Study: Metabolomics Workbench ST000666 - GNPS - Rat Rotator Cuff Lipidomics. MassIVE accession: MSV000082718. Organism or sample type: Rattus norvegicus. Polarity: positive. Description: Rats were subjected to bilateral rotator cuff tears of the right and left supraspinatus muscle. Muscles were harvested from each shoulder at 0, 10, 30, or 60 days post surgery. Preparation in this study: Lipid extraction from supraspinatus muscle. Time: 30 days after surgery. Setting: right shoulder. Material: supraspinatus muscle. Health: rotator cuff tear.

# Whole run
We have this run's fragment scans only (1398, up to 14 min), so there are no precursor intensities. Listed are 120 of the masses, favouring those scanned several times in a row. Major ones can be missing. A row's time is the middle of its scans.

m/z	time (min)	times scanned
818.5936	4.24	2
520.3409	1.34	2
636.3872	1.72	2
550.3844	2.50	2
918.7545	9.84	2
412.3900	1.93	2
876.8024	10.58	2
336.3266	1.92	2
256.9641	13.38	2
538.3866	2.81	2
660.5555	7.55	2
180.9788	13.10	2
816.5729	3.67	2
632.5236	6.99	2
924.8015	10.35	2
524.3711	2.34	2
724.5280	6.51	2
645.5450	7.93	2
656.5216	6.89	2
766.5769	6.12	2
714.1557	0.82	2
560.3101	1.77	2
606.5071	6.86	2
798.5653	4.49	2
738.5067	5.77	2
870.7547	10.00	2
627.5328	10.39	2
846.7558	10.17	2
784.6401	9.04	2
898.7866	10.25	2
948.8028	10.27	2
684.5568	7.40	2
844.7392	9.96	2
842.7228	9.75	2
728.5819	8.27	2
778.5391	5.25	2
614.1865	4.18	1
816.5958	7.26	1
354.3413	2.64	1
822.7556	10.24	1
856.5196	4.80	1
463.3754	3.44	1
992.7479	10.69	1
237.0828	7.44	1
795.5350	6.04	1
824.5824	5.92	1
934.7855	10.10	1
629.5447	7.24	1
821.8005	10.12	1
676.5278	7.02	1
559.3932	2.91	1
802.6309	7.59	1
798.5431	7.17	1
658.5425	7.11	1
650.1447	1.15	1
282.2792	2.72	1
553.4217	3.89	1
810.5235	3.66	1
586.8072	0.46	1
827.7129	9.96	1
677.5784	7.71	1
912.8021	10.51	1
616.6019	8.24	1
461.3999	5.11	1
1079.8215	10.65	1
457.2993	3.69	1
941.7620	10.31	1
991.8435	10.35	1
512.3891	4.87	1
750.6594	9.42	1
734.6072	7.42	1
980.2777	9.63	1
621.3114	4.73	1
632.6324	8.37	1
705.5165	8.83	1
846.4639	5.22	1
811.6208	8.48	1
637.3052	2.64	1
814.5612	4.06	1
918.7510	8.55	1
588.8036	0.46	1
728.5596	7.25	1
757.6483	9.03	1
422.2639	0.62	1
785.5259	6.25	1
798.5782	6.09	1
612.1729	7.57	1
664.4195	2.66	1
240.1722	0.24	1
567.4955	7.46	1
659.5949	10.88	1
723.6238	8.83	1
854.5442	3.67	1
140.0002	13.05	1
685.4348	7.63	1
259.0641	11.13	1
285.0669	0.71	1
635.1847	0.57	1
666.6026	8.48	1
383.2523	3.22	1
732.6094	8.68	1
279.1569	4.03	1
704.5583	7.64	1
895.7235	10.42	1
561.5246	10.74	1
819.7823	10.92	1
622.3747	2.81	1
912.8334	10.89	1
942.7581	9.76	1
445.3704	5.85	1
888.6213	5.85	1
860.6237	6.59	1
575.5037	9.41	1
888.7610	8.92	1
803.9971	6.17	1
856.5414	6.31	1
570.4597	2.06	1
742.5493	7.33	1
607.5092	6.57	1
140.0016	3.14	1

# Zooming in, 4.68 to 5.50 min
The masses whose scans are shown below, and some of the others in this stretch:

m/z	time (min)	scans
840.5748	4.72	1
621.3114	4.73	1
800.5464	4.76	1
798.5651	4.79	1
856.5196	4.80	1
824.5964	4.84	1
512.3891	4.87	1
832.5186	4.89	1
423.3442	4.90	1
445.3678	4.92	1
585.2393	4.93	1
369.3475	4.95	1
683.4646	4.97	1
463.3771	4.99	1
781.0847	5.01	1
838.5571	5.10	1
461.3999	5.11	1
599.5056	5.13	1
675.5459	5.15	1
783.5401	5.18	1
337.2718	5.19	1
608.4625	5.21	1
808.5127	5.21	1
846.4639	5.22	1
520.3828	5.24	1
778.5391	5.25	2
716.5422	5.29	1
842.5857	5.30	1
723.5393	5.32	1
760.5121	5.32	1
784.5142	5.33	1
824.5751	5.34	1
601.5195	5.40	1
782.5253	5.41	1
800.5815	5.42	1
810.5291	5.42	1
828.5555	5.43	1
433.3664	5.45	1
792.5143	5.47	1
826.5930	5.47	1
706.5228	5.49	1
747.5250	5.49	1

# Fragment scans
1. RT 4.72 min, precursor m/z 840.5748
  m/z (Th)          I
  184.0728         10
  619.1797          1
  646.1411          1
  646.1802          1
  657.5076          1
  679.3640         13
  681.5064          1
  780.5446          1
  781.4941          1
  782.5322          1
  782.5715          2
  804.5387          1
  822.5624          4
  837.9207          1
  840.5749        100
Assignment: Tentative composition C46H83NO10P+. Confidence 0.77.
Peak assignments:
184.0728 C5H15NO4P+
782.5715 C44H81NO8P+
822.5624 C46H81NO9P+
840.5749 precursor

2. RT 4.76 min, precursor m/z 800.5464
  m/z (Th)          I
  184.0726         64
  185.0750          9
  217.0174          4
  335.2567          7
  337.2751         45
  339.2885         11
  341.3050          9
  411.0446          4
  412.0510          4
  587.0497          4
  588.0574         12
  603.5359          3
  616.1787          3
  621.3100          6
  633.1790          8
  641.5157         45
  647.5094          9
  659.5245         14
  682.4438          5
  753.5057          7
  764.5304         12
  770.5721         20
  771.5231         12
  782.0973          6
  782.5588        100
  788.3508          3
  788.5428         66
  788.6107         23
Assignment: Tentative composition C43H79NO10P+. Confidence 0.74. Likely class: Glycerophospholipids.
Peak assignments:
184.0726 C5H15NO4P+
335.2567 C21H35O3+
337.2751 C21H37O3+
339.2885 C21H39O3+
341.3050 C21H41O3+
659.5245 C41H71O6+
682.4438 C37H65NO8P+
753.5057 C42H74O9P+

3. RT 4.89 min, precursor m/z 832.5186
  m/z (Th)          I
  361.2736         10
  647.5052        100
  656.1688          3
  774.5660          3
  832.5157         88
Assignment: Ion formula C46H75NO10P+; adduct and structure open. Confidence 1.00. Likely class: Glycerophospholipids.
Peak assignments:
361.2736 C23H37O3+
832.5157 precursor

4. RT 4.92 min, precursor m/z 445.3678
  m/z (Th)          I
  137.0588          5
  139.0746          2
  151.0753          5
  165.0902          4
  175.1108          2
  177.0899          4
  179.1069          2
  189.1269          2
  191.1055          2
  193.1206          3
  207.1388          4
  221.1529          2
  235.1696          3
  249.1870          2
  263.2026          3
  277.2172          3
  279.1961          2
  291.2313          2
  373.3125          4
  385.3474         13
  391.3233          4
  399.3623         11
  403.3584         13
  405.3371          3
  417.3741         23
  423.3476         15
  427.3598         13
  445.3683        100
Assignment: Ion formula C29H49O3+; adduct and structure open. Confidence 0.97. Likely class: Prenol lipids.
Peak assignments:
139.0746 C8H11O2+
151.0753 C9H11O2+
165.0902 C10H13O2+
179.1069 C11H15O2+
189.1269 C13H17O+
207.1388 C13H19O2+
221.1529 C14H21O2+
235.1696 C15H23O2+
277.2172 C18H29O2+
279.1961 C17H27O3+
291.2313 C19H31O2+
373.3125 C25H41O2+
385.3474 C27H45O+
391.3233 C25H43O3+
399.3623 C28H47O+
403.3584 C27H47O2+
405.3371 C26H45O3+
417.3741 C28H49O2+
427.3598 C29H47O2+
445.3683 precursor
Candidates for C29H48O3 [M+H]+, with the chance of each:
0.17 CC(=O)Oc1cc(C)c2c(c1)CCC(C)(CCCC(C)CCCC(C)CCCC(C)C)O2
0.05 CC(=CCC1=C(C)C(=O)C2(C)OC2(C)C1=O)CCCC(C)CCCC(C)CCCC(C)C
0.03 Cc1c(C)c2c(c(C)c1O)CC(=O)C(C)(CCCC(C)CCCC(C)CCCC(C)C)O2
0.75 none of these

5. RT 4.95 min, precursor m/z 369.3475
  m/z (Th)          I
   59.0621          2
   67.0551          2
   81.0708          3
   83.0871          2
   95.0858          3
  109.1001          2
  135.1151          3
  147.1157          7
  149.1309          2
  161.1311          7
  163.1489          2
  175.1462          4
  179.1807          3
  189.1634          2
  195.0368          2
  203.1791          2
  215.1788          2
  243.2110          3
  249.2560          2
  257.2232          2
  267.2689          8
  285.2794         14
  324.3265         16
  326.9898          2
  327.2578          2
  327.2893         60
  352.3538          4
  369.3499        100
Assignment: Tentative composition C22H45N2O2+. The call may need more than this one scan.

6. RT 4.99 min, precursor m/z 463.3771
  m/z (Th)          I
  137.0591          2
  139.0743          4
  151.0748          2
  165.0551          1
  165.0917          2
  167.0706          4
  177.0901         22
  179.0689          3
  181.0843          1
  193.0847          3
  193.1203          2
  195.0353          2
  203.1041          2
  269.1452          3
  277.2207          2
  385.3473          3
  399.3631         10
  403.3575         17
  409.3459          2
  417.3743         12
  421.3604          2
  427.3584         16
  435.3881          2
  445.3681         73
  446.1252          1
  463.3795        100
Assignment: Ion formula C29H51O4+; adduct and structure open. Confidence 1.00.
Peak assignments:
167.0706 C9H11O3+
385.3473 C27H45O+
399.3631 C28H47O+
403.3575 C27H47O2+
417.3743 C28H49O2+
427.3584 C29H47O2+
445.3681 C29H49O3+
463.3795 precursor

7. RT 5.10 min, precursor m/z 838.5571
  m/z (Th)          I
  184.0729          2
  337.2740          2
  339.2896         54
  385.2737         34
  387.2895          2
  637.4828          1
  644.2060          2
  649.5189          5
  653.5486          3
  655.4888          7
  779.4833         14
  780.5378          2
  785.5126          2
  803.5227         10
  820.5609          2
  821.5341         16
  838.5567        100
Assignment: Tentative composition C46H81NO10P+.
Peak assignments:
339.2896 C21H39O3+
779.4833 C43H72O10P+
803.5227 C46H76O9P+
821.5341 C46H78O10P+
838.5567 precursor

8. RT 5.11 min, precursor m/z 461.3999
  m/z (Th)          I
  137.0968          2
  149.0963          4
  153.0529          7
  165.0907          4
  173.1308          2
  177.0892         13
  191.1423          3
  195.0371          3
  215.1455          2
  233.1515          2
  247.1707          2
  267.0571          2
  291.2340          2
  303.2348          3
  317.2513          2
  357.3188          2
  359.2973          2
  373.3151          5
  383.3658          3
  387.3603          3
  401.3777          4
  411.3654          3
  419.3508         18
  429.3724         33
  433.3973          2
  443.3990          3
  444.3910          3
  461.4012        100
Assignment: Tentative composition C30H53O3+. A better scan would help confirm this. Confidence 0.88.
Peak assignments:
137.0968 C9H13O+
149.0963 C10H13O+
165.0907 C10H13O2+
191.1423 C13H19O+
247.1707 C16H23O2+
383.3658 C28H47+
401.3777 C28H49O+
419.3508 C27H47O3+
429.3724 C29H49O2+
461.4012 precursor
Candidates for C30H52O3 [M+H]+, with the chance of each:
0.11 COC12OC(C)(CCCC(C)CCCC(C)CCCC(C)C)CCC1=C(C)C(=O)C(C)=C2C
0.09 Protopanaxadiol, CC(C)=CCCC(C)(O)C1CCC2(C)C1C(O)CC1C3(C)CCC(O)C(C)(C)C3CCC12C
0.07 COC1Cc2c(C)c(O)c(C)c(C)c2OC1(C)CCCC(C)CCCC(C)CCCC(C)C
0.06 COCc1c(C)c(C)c(O)c2c1OC(C)(CCCC(C)CCCC(C)CCCC(C)C)CC2
0.05 Cc1c(C)c2c(c(C)c1OCO)CCC(C)(CCCC(C)CCCC(C)CCCC(C)C)O2
0.62 none of these

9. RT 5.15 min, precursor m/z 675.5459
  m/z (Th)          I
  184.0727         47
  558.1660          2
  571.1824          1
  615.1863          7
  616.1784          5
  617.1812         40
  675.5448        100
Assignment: Lipid: SM 32:1;O2 (C37H75N2O6P, [M+H]+).
Peak assignments:
184.0727 C5H15NO4P+
675.5448 precursor

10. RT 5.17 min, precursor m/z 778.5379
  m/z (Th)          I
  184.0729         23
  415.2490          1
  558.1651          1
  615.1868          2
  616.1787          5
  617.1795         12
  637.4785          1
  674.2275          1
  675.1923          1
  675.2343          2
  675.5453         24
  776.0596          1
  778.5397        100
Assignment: Lipid: PC 36:6 (C44H76NO8P, [M+H]+). Only the total of carbons and double bonds is known.
Peak assignments:
184.0729 C5H15NO4P+
675.5453 C42H76O4P+
778.5397 precursor

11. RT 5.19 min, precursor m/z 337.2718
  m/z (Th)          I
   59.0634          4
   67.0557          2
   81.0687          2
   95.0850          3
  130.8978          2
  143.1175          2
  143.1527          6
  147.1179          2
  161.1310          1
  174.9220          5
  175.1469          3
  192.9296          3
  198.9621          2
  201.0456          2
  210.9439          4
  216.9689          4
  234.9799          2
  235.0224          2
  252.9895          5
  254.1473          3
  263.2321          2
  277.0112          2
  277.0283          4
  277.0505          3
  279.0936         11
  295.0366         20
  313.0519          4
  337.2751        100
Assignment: Tentative composition C21H37O3+. A better scan would help confirm this.

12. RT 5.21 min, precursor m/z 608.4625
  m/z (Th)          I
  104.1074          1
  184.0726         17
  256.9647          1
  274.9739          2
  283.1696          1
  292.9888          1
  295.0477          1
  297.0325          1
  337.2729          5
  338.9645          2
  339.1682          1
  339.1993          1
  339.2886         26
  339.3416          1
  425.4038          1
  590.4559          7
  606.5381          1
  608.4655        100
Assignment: [M+H]+ of LPC 24:0, C32H66NO7P (rule-based lipid annotation).
Peak assignments:
104.1074 C5H14NO+
184.0726 C5H15NO4P+
339.2886 C21H39O3+
590.4559 C32H65NO6P+
608.4655 precursor

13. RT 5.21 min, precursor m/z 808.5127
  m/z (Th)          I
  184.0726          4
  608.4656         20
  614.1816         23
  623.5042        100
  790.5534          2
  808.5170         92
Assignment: Lipid: PS 38:6 (C44H74NO10P, [M+H]+).

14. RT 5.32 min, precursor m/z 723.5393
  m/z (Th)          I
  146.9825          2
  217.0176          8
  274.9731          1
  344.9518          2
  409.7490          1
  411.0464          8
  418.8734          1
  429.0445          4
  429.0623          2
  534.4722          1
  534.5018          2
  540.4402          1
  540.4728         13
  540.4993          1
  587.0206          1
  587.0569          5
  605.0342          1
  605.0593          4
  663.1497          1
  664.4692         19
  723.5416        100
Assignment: Ion C39H77N2NaO6P+, likely [M+Na]+ of C39H77N2O6P; structure open. Confidence 0.95. Likely class: Sphingolipids.
Peak assignments:
146.9825 C2H5NaO4P+
664.4692 C36H68NNaO6P+
723.5416 precursor

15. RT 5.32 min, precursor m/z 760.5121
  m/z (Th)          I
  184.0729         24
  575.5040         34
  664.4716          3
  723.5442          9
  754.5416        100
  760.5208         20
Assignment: Level 3: PS 34:2 | C40H74NO10P | [M+H]+.
Peak assignments:
575.5040 C37H67O4+
760.5208 precursor

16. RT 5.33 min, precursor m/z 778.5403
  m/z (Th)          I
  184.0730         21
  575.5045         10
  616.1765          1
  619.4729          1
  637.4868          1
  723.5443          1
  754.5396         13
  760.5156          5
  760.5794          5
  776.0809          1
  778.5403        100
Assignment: [M+H]+ of PC 36:6, C44H76NO8P (rule-based lipid annotation).
Peak assignments:
184.0730 C5H15NO4P+
575.5045 C37H67O4+
778.5403 precursor

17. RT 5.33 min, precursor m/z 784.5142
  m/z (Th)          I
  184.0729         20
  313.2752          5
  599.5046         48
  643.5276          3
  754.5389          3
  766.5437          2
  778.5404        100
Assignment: Level 3: PS 36:4 | C42H74NO10P | [M+H]+.
Peak assignments:
313.2752 C19H37O3+
599.5046 C39H67O4+

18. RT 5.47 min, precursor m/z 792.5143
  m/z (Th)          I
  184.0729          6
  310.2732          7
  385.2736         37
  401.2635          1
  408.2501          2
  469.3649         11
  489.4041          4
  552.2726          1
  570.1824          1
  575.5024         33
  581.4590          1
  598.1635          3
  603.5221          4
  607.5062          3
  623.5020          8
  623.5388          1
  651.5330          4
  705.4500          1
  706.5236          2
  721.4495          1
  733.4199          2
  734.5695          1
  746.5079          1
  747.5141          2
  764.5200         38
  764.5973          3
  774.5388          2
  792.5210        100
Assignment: Tentatively the lipid PS O-38:7 (C44H74NO9P, [M+H]+). Confidence 0.62.
Peak assignments:
184.0729 C5H15NO4P+
310.2732 C19H36NO2+
408.2501 C19H39NO6P+
469.3649 C24H54O6P+
575.5024 C37H67O4+
651.5330 C43H71O4+
764.5200 C43H75NO8P+
792.5210 precursor

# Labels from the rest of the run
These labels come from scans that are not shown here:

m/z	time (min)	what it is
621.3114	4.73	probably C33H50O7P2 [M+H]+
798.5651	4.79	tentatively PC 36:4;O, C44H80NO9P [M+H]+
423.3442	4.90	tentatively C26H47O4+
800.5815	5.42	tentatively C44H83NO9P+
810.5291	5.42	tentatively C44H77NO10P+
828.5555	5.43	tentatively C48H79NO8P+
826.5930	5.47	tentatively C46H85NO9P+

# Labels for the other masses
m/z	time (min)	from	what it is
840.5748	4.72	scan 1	tentatively C46H83NO10P+
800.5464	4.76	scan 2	tentatively C43H79NO10P+
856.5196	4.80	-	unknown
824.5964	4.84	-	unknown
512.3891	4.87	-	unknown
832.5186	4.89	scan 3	C46H75NO10P+
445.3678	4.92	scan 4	C29H49O3+
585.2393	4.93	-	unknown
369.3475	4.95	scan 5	tentatively C22H45N2O2+
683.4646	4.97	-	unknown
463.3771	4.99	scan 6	C29H51O4+
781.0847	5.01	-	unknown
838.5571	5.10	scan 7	tentatively C46H81NO10P+
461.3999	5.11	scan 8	tentatively C30H53O3+
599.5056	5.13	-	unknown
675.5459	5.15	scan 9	SM 32:1;O2, C37H75N2O6P [M+H]+
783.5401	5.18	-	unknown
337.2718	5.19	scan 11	tentatively C21H37O3+
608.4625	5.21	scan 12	LPC 24:0, C32H66NO7P [M+H]+
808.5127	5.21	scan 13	PS 38:6, C44H74NO10P [M+H]+
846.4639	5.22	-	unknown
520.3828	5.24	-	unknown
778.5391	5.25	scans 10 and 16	PC 36:6, C44H76NO8P [M+H]+
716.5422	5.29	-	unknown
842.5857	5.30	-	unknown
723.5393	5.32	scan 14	probably C39H77N2O6P [M+Na]+
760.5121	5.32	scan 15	PS 34:2, C40H74NO10P [M+H]+
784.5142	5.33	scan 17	PS 36:4, C42H74NO10P [M+H]+
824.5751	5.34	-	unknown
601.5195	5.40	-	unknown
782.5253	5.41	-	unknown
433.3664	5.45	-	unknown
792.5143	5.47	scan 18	tentatively PS O-38:7, C44H74NO9P [M+H]+
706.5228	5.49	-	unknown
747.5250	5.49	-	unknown